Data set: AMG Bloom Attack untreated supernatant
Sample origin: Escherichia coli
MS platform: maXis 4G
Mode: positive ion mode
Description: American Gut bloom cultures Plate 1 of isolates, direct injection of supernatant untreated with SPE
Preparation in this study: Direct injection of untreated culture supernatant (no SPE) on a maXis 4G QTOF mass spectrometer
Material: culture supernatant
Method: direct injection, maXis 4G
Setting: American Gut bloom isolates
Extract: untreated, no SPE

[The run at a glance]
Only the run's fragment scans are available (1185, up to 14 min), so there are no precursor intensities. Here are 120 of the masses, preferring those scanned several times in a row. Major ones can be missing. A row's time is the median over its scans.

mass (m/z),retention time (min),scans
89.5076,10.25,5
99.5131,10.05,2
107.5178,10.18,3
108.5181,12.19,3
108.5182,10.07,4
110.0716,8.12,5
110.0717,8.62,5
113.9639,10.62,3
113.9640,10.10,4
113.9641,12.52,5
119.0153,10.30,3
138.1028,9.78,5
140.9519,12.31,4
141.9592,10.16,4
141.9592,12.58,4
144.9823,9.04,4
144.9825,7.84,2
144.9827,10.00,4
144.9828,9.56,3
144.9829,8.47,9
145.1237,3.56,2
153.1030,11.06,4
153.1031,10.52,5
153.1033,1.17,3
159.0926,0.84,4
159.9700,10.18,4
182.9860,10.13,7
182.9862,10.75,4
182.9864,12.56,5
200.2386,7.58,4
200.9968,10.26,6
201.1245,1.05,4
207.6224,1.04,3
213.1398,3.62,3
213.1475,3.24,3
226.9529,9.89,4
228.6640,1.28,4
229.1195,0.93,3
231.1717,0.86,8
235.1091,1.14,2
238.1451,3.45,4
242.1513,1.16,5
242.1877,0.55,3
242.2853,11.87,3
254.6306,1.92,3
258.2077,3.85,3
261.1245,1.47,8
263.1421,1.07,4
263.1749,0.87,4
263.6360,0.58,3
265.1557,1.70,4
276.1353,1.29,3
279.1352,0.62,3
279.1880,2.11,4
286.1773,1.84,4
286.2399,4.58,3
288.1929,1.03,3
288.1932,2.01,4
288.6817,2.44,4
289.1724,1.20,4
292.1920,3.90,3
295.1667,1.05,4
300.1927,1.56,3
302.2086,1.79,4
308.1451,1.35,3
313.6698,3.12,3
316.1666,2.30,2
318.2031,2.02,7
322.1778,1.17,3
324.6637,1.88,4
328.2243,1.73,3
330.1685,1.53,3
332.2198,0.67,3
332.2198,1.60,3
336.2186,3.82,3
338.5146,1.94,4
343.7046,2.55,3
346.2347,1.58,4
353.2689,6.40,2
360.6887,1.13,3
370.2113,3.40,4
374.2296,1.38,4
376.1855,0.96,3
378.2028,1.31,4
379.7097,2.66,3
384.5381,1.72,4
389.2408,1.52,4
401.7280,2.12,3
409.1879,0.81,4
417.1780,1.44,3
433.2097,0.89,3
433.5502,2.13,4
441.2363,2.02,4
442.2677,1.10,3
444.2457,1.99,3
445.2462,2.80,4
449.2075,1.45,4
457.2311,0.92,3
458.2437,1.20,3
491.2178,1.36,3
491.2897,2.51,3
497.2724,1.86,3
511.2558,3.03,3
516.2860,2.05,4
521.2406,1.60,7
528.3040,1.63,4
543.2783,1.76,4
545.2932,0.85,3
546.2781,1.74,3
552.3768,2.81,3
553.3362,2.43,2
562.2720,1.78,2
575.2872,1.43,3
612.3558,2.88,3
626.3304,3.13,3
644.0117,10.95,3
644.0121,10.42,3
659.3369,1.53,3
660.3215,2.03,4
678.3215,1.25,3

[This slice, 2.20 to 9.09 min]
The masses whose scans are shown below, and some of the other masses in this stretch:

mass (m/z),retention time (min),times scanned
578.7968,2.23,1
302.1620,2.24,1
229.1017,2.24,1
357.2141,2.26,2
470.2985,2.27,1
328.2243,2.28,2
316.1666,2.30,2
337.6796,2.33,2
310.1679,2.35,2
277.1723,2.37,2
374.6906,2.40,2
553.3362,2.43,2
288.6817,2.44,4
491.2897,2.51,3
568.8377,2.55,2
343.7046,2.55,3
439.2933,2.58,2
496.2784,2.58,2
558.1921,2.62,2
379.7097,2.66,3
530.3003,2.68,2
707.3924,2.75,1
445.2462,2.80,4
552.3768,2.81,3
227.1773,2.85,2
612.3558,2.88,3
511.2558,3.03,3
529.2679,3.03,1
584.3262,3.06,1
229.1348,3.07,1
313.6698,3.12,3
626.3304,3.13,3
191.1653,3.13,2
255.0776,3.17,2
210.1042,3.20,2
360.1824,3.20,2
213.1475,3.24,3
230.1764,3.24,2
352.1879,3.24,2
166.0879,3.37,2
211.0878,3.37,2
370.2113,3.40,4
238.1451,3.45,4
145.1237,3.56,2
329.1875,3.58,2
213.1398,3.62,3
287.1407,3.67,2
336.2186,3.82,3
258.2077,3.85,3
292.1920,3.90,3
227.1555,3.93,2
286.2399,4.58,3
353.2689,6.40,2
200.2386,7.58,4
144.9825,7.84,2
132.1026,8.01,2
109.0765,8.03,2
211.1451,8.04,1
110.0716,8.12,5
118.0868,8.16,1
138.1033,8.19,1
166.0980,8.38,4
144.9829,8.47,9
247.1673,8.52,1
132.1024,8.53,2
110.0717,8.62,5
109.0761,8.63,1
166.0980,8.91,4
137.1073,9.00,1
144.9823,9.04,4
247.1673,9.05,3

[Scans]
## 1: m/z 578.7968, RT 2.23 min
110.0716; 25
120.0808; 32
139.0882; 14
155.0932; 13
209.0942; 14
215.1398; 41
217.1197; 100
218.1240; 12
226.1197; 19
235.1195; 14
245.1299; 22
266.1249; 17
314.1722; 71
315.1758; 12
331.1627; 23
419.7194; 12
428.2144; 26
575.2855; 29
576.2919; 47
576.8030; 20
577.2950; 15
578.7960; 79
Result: Small ions: 139.0882 C7H11N2O+, 120.0808 C8H10N+. Possible markers: 120.0808 (phenylalanine immonium).

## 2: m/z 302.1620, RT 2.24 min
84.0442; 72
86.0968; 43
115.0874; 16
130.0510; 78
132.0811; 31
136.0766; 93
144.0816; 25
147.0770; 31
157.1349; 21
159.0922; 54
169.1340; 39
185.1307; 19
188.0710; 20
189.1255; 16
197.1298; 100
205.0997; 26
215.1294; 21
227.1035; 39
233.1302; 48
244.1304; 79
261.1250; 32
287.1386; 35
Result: Small ions: 157.1349 C8H17N2O+, 144.0816 C10H10N+, 132.0811 C9H10N+, 130.0510 C5H8NO3+, 115.0874 C5H11N2O+, 86.0968 C5H12N+, 84.0442 C4H6NO+. Possible markers: 86.0968 (leucine or isoleucine immonium), 84.0442 (glutamate or glutamine fragment).

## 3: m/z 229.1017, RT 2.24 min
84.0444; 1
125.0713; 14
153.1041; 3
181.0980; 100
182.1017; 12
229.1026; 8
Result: [M+H]+ of C10H16N2O2S; a weak lead is cyclo(methionylpropyl), CSCCC1NC(=O)C2CCCN2C1=O or something close to it.
Annotated peaks: m/z 125.0713 C6H9N2O+ (C4H8OS lost); m/z 181.0980 C9H13N2O2+ (CH4S lost); m/z 229.1026 precursor

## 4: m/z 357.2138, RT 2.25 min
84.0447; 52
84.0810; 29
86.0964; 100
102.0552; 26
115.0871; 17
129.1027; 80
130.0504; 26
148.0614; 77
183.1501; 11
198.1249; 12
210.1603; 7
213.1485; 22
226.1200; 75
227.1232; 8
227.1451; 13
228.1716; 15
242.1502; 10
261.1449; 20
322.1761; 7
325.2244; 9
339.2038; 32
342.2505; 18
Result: C16H29N4O5+; most likely C16H28N4O5 as [M+H]+. No structure assigned.
Annotated peaks: m/z 84.0447 C4H6NO+; m/z 84.0810 C5H10N+; m/z 86.0964 C5H12N+; m/z 102.0552 C4H8NO2+; m/z 115.0871 C5H11N2O+; m/z 129.1027 C6H13N2O+; m/z 130.0504 C5H8NO3+; m/z 148.0614 C5H10NO4+; m/z 183.1501 C10H19N2O+ (C6H10N2O4 lost); m/z 198.1249 C9H16N3O2+ (C7H13NO3 lost); m/z 210.1603 C11H20N3O+ (C5H9NO4 lost); m/z 213.1485 C12H21O3+ (C4H8N4O2 lost); m/z 226.1200 C10H16N3O3+ (C6H13NO2 lost); m/z 228.1716 C11H22N3O2+ (C5H7NO3 lost); m/z 242.1502 C11H20N3O3+ (C5H9NO2 lost); m/z 261.1449 C11H21N2O5+ (C5H8N2 lost); m/z 322.1761 C16H24N3O4+ (H2O + NH3 lost); m/z 339.2038 C16H27N4O4+ (H2O lost)

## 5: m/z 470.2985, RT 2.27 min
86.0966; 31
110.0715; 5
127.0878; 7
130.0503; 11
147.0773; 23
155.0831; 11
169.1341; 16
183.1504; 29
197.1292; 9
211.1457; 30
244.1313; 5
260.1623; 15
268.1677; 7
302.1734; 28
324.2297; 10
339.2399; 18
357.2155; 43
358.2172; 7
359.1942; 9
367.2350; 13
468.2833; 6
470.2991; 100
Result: C22H40N5O6+; most likely C22H39N5O6 as [M+H]+. No structure assigned. Class: Polypeptides.
Annotated peaks: m/z 86.0966 C5H12N+; m/z 110.0715 C5H8N3+; m/z 127.0878 C6H11N2O+; m/z 130.0503 C5H8NO3+; m/z 147.0773 C5H11N2O3+; m/z 155.0831 C7H11N2O2+; m/z 169.1341 C9H17N2O+; m/z 183.1504 C10H19N2O+; m/z 197.1292 C10H17N2O2+; m/z 211.1457 C11H19N2O2+; m/z 260.1623 C11H22N3O4+; m/z 324.2297 C17H30N3O3+ (C5H10N2O3 lost); m/z 339.2399 C17H31N4O3+ (C5H9NO3 lost); m/z 357.2155 C16H29N4O5+ (C6H11NO lost); m/z 359.1942 C15H27N4O6+ (C7H13N lost); m/z 367.2350 C18H31N4O4+ (C4H9NO2 lost); m/z 470.2991 precursor

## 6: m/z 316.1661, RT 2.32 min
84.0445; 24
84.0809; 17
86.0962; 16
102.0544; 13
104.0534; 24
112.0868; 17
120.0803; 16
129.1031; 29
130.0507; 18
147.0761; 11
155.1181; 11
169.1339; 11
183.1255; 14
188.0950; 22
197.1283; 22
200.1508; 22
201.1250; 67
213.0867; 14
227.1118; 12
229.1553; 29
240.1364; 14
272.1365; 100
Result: Small ions: 130.0507 C5H8NO3+, 102.0544 C4H8NO2+, 86.0962 C5H12N+, 84.0809 C5H10N+, 84.0445 C4H6NO+. Possible markers: 86.0962 (leucine or isoleucine immonium), 84.0809 (lysine or pipecolate immonium), 84.0445 (glutamate or glutamine fragment).

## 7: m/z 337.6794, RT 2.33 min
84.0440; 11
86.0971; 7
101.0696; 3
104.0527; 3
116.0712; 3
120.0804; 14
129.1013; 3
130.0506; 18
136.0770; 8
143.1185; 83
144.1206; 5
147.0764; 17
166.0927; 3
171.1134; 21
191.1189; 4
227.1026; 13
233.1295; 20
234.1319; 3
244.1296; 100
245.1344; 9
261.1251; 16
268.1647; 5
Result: Small ions: 136.0770 C8H10NO+, 130.0506 C5H8NO3+, 86.0971 C5H12N+.

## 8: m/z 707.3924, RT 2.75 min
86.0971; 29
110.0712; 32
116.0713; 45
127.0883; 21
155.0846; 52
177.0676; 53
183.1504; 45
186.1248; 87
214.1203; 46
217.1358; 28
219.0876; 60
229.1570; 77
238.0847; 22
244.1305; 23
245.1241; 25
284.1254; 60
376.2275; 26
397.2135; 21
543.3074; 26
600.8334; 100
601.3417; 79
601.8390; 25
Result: Small ions: 116.0713 C5H10NO2+, 86.0971 C5H12N+. Possible markers: 86.0971 (leucine or isoleucine immonium).

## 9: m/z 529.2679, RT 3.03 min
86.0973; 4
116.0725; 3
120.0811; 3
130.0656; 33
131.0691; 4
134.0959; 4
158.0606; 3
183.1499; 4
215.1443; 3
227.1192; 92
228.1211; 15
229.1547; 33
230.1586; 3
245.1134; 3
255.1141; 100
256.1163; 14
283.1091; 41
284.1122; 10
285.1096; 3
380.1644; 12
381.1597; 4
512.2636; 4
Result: Tentative composition C27H37N4O7+. This ion alone may not settle the call.
Annotated peaks: m/z 86.0973 C5H12N+; m/z 130.0656 C9H8N+; m/z 183.1499 C10H19N2O+; m/z 227.1192 C14H15N2O+; m/z 229.1547 C11H21N2O3+; m/z 255.1141 C15H15N2O2+; m/z 283.1091 C16H15N2O3+

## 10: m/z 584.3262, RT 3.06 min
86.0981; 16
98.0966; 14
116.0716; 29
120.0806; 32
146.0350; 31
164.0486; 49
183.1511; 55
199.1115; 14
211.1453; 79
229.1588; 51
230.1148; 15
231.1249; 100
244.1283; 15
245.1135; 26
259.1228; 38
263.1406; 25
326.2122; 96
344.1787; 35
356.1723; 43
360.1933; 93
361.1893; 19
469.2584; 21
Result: Small ions: 116.0716 C5H10NO2+, 98.0966 C6H12N+.

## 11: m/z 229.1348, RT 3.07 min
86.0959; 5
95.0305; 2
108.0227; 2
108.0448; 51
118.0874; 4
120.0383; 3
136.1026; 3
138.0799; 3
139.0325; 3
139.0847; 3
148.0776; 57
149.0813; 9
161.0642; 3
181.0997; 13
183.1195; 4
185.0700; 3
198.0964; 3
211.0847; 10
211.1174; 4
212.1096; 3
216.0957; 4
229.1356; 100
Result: The ion is C14H17N2O+. A better scan would help confirm this.

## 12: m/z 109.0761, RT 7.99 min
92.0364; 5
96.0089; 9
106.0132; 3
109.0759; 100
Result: Tentative composition C6H9N2+.

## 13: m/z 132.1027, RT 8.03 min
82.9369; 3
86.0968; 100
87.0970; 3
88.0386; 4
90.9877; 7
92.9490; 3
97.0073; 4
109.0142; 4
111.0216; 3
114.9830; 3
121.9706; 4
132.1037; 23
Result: [M+H]+ of C6H13NO2; a weak lead is Leucine, CC(C)CC(N)C(=O)O or something close to it. Class: Carboxylic acids and derivatives. A better scan would help confirm this.
Annotated peaks: m/z 86.0968 C5H12N+ (CH2O2 lost); m/z 88.0386 C3H6NO2+ (C3H8 lost); m/z 132.1037 precursor

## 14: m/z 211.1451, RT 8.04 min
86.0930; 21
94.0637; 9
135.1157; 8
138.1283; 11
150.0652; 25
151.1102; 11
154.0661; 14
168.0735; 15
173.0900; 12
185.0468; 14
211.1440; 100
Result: C11H19N2O2+; most likely C11H18N2O2 as [M+H]+. No structure assigned.

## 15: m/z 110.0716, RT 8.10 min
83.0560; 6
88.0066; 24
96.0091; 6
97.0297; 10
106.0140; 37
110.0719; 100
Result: Tentative composition C5H8N3+.

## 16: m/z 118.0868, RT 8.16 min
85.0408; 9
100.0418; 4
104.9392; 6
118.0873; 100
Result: The ion is C5H12NO2+.

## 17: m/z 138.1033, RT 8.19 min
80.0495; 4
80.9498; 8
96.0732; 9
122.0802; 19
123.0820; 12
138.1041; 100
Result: C7H12N3+; most likely C7H11N3 as [M+H]+. No structure assigned.

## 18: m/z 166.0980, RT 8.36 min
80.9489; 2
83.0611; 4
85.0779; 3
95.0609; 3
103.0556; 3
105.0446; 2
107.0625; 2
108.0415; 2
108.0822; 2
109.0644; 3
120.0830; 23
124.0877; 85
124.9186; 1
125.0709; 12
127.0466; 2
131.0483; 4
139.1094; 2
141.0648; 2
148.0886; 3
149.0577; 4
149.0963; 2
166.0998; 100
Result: Losses from the precursor: C2H2O to 124.0877. Tentative formulas, best first: C8H12N3O+ 0.85. The first would be C8H11N3O as [M+H]+. If C8H12N3O+: peaks explained: 125.0709 C6H9N2O+, 124.0877 C6H10N3+, 83.0611 C4H7N2+.

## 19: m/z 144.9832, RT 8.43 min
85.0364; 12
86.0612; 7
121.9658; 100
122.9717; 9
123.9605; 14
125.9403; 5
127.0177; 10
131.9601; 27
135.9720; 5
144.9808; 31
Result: Reads as inorganic or metal-containing ion.

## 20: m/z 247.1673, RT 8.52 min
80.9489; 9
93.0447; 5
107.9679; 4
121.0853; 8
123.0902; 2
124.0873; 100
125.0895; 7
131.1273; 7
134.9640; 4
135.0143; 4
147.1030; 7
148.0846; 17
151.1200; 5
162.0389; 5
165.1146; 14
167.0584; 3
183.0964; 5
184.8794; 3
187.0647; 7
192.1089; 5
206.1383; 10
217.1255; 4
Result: Tentative composition C12H19N6+. A better scan would help confirm this.
Annotated peaks: m/z 93.0447 C5H5N2+ (C7H14N4 lost); m/z 124.0873 C6H10N3+ (C6H9N3 lost); m/z 165.1146 C8H13N4+ (C4H6N2 lost)

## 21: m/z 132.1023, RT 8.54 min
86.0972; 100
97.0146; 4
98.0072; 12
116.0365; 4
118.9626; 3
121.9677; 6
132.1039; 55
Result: Losses from the precursor: CH2O2 to 86.0972. Small ions: 86.0972 C5H12N+. Possible markers: 86.0972 (leucine or isoleucine immonium). Tentative formulas, best first: C6H14NO2+ 0.43.

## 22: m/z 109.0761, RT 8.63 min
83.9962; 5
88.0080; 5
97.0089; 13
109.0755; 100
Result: Tentative composition C6H9N2+. A better scan would help confirm this.

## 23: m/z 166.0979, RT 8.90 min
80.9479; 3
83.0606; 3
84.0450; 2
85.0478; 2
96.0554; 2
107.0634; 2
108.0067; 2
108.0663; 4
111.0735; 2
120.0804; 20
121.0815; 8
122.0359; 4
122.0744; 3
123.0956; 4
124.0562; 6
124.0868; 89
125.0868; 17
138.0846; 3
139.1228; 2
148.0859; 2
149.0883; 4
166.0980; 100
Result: C8H12N3O+; most likely C8H11N3O as [M+H]+. No structure assigned. A better scan would help confirm this.
Possible structures for C8H11N3O [M+H]+ (probability): 8% N-(2,5-dimethylpyrimidin-4-yl)acetamide, CC(=O)Nc1nc(C)ncc1C (in silico); 4% CC(=O)Nc1cnc(C)nc1C (in silico); 3% CC(=O)Nc1nc(C)cnc1C (in silico); 85% something else
Annotated peaks: m/z 122.0359 C5H4N3O+ (C3H8 lost); m/z 124.0868 C6H10N3+ (C2H2O lost); m/z 166.0980 precursor

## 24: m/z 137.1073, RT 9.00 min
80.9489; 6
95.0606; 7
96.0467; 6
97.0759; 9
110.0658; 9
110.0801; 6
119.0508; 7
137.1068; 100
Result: C8H13N2+; most likely C8H12N2 as [M+H]+. No structure assigned.

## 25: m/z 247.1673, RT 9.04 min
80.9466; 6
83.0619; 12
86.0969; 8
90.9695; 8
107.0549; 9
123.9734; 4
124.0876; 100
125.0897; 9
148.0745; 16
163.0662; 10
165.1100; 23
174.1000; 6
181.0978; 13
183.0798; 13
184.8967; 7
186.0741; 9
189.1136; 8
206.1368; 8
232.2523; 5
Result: The ion is C12H19N6+. A better scan would help confirm this.
Annotated peaks: m/z 86.0969 C5H12N+ (C7H7N5 lost); m/z 124.0876 C6H10N3+ (C6H9N3 lost); m/z 148.0745 C7H8N4+•; m/z 189.1136 C10H13N4+ (C2H6N2 lost)

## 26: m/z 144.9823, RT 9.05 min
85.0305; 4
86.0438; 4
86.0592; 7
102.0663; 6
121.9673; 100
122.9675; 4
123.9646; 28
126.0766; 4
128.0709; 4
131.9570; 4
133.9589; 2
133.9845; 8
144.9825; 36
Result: Reads as inorganic or metal-containing ion.

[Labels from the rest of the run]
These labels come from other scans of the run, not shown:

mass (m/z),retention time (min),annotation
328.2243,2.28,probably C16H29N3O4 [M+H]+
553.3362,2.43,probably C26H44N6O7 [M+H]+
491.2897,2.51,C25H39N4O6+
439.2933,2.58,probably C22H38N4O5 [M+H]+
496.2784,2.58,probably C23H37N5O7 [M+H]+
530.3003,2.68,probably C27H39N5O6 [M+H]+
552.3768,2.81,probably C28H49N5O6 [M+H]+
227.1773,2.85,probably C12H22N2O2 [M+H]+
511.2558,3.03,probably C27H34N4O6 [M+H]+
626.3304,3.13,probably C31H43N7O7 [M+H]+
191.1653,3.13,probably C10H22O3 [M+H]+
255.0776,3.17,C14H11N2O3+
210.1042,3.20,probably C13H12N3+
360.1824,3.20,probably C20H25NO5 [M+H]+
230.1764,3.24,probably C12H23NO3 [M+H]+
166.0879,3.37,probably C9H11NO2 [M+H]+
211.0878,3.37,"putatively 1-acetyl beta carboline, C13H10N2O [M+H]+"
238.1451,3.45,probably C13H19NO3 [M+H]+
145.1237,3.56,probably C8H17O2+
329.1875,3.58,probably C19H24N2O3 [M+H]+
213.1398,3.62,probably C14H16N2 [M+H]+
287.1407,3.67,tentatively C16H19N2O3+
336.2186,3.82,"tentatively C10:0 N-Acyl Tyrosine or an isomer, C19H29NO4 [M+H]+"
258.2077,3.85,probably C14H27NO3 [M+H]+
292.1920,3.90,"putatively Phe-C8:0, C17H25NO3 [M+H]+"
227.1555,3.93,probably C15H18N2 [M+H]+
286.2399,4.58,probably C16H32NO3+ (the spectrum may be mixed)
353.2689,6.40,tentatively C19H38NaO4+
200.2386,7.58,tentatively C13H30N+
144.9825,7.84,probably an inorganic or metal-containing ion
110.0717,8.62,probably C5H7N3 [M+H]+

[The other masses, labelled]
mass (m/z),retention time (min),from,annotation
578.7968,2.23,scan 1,unassigned
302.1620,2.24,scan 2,unassigned
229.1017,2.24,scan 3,"tentatively cyclo(methionylpropyl) or an isomer, C10H16N2O2S [M+H]+"
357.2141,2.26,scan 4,probably C16H28N4O5 [M+H]+
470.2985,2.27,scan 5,probably C22H39N5O6 [M+H]+
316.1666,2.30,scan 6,unassigned
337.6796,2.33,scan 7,unassigned
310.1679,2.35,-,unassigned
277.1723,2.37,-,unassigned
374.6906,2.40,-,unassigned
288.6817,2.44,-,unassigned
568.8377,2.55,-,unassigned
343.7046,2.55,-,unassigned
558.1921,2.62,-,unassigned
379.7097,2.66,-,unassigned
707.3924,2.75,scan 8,unassigned
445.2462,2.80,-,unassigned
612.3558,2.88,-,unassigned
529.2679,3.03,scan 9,tentatively C27H37N4O7+
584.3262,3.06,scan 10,unassigned
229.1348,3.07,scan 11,probably C14H17N2O+
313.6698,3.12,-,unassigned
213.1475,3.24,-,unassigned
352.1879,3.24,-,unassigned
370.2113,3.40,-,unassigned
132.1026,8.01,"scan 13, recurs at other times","tentatively Leucine or an isomer, C6H13NO2 [M+H]+ (perhaps background, or a peak's tail)"
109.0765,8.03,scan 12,tentatively C6H9N2+
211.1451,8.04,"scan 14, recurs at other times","probably C11H18N2O2 [M+H]+ (perhaps background, or a peak's tail)"
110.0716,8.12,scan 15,tentatively C5H8N3+
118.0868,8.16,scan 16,probably C5H12NO2+
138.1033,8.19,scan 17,probably C7H11N3 [M+H]+
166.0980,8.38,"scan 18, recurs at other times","unassigned (perhaps background, or a peak's tail)"
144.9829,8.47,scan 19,probably an inorganic or metal-containing ion
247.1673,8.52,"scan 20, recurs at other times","tentatively C12H19N6+ (perhaps background, or a peak's tail)"
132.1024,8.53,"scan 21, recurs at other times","unassigned (perhaps background, or a peak's tail)"
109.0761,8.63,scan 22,tentatively C6H9N2+
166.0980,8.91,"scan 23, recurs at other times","probably C8H11N3O [M+H]+ (perhaps background, or a peak's tail)"
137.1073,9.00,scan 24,probably C8H12N2 [M+H]+
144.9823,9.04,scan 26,probably an inorganic or metal-containing ion
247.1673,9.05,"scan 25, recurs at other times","probably C12H19N6+ (perhaps background, or a peak's tail)"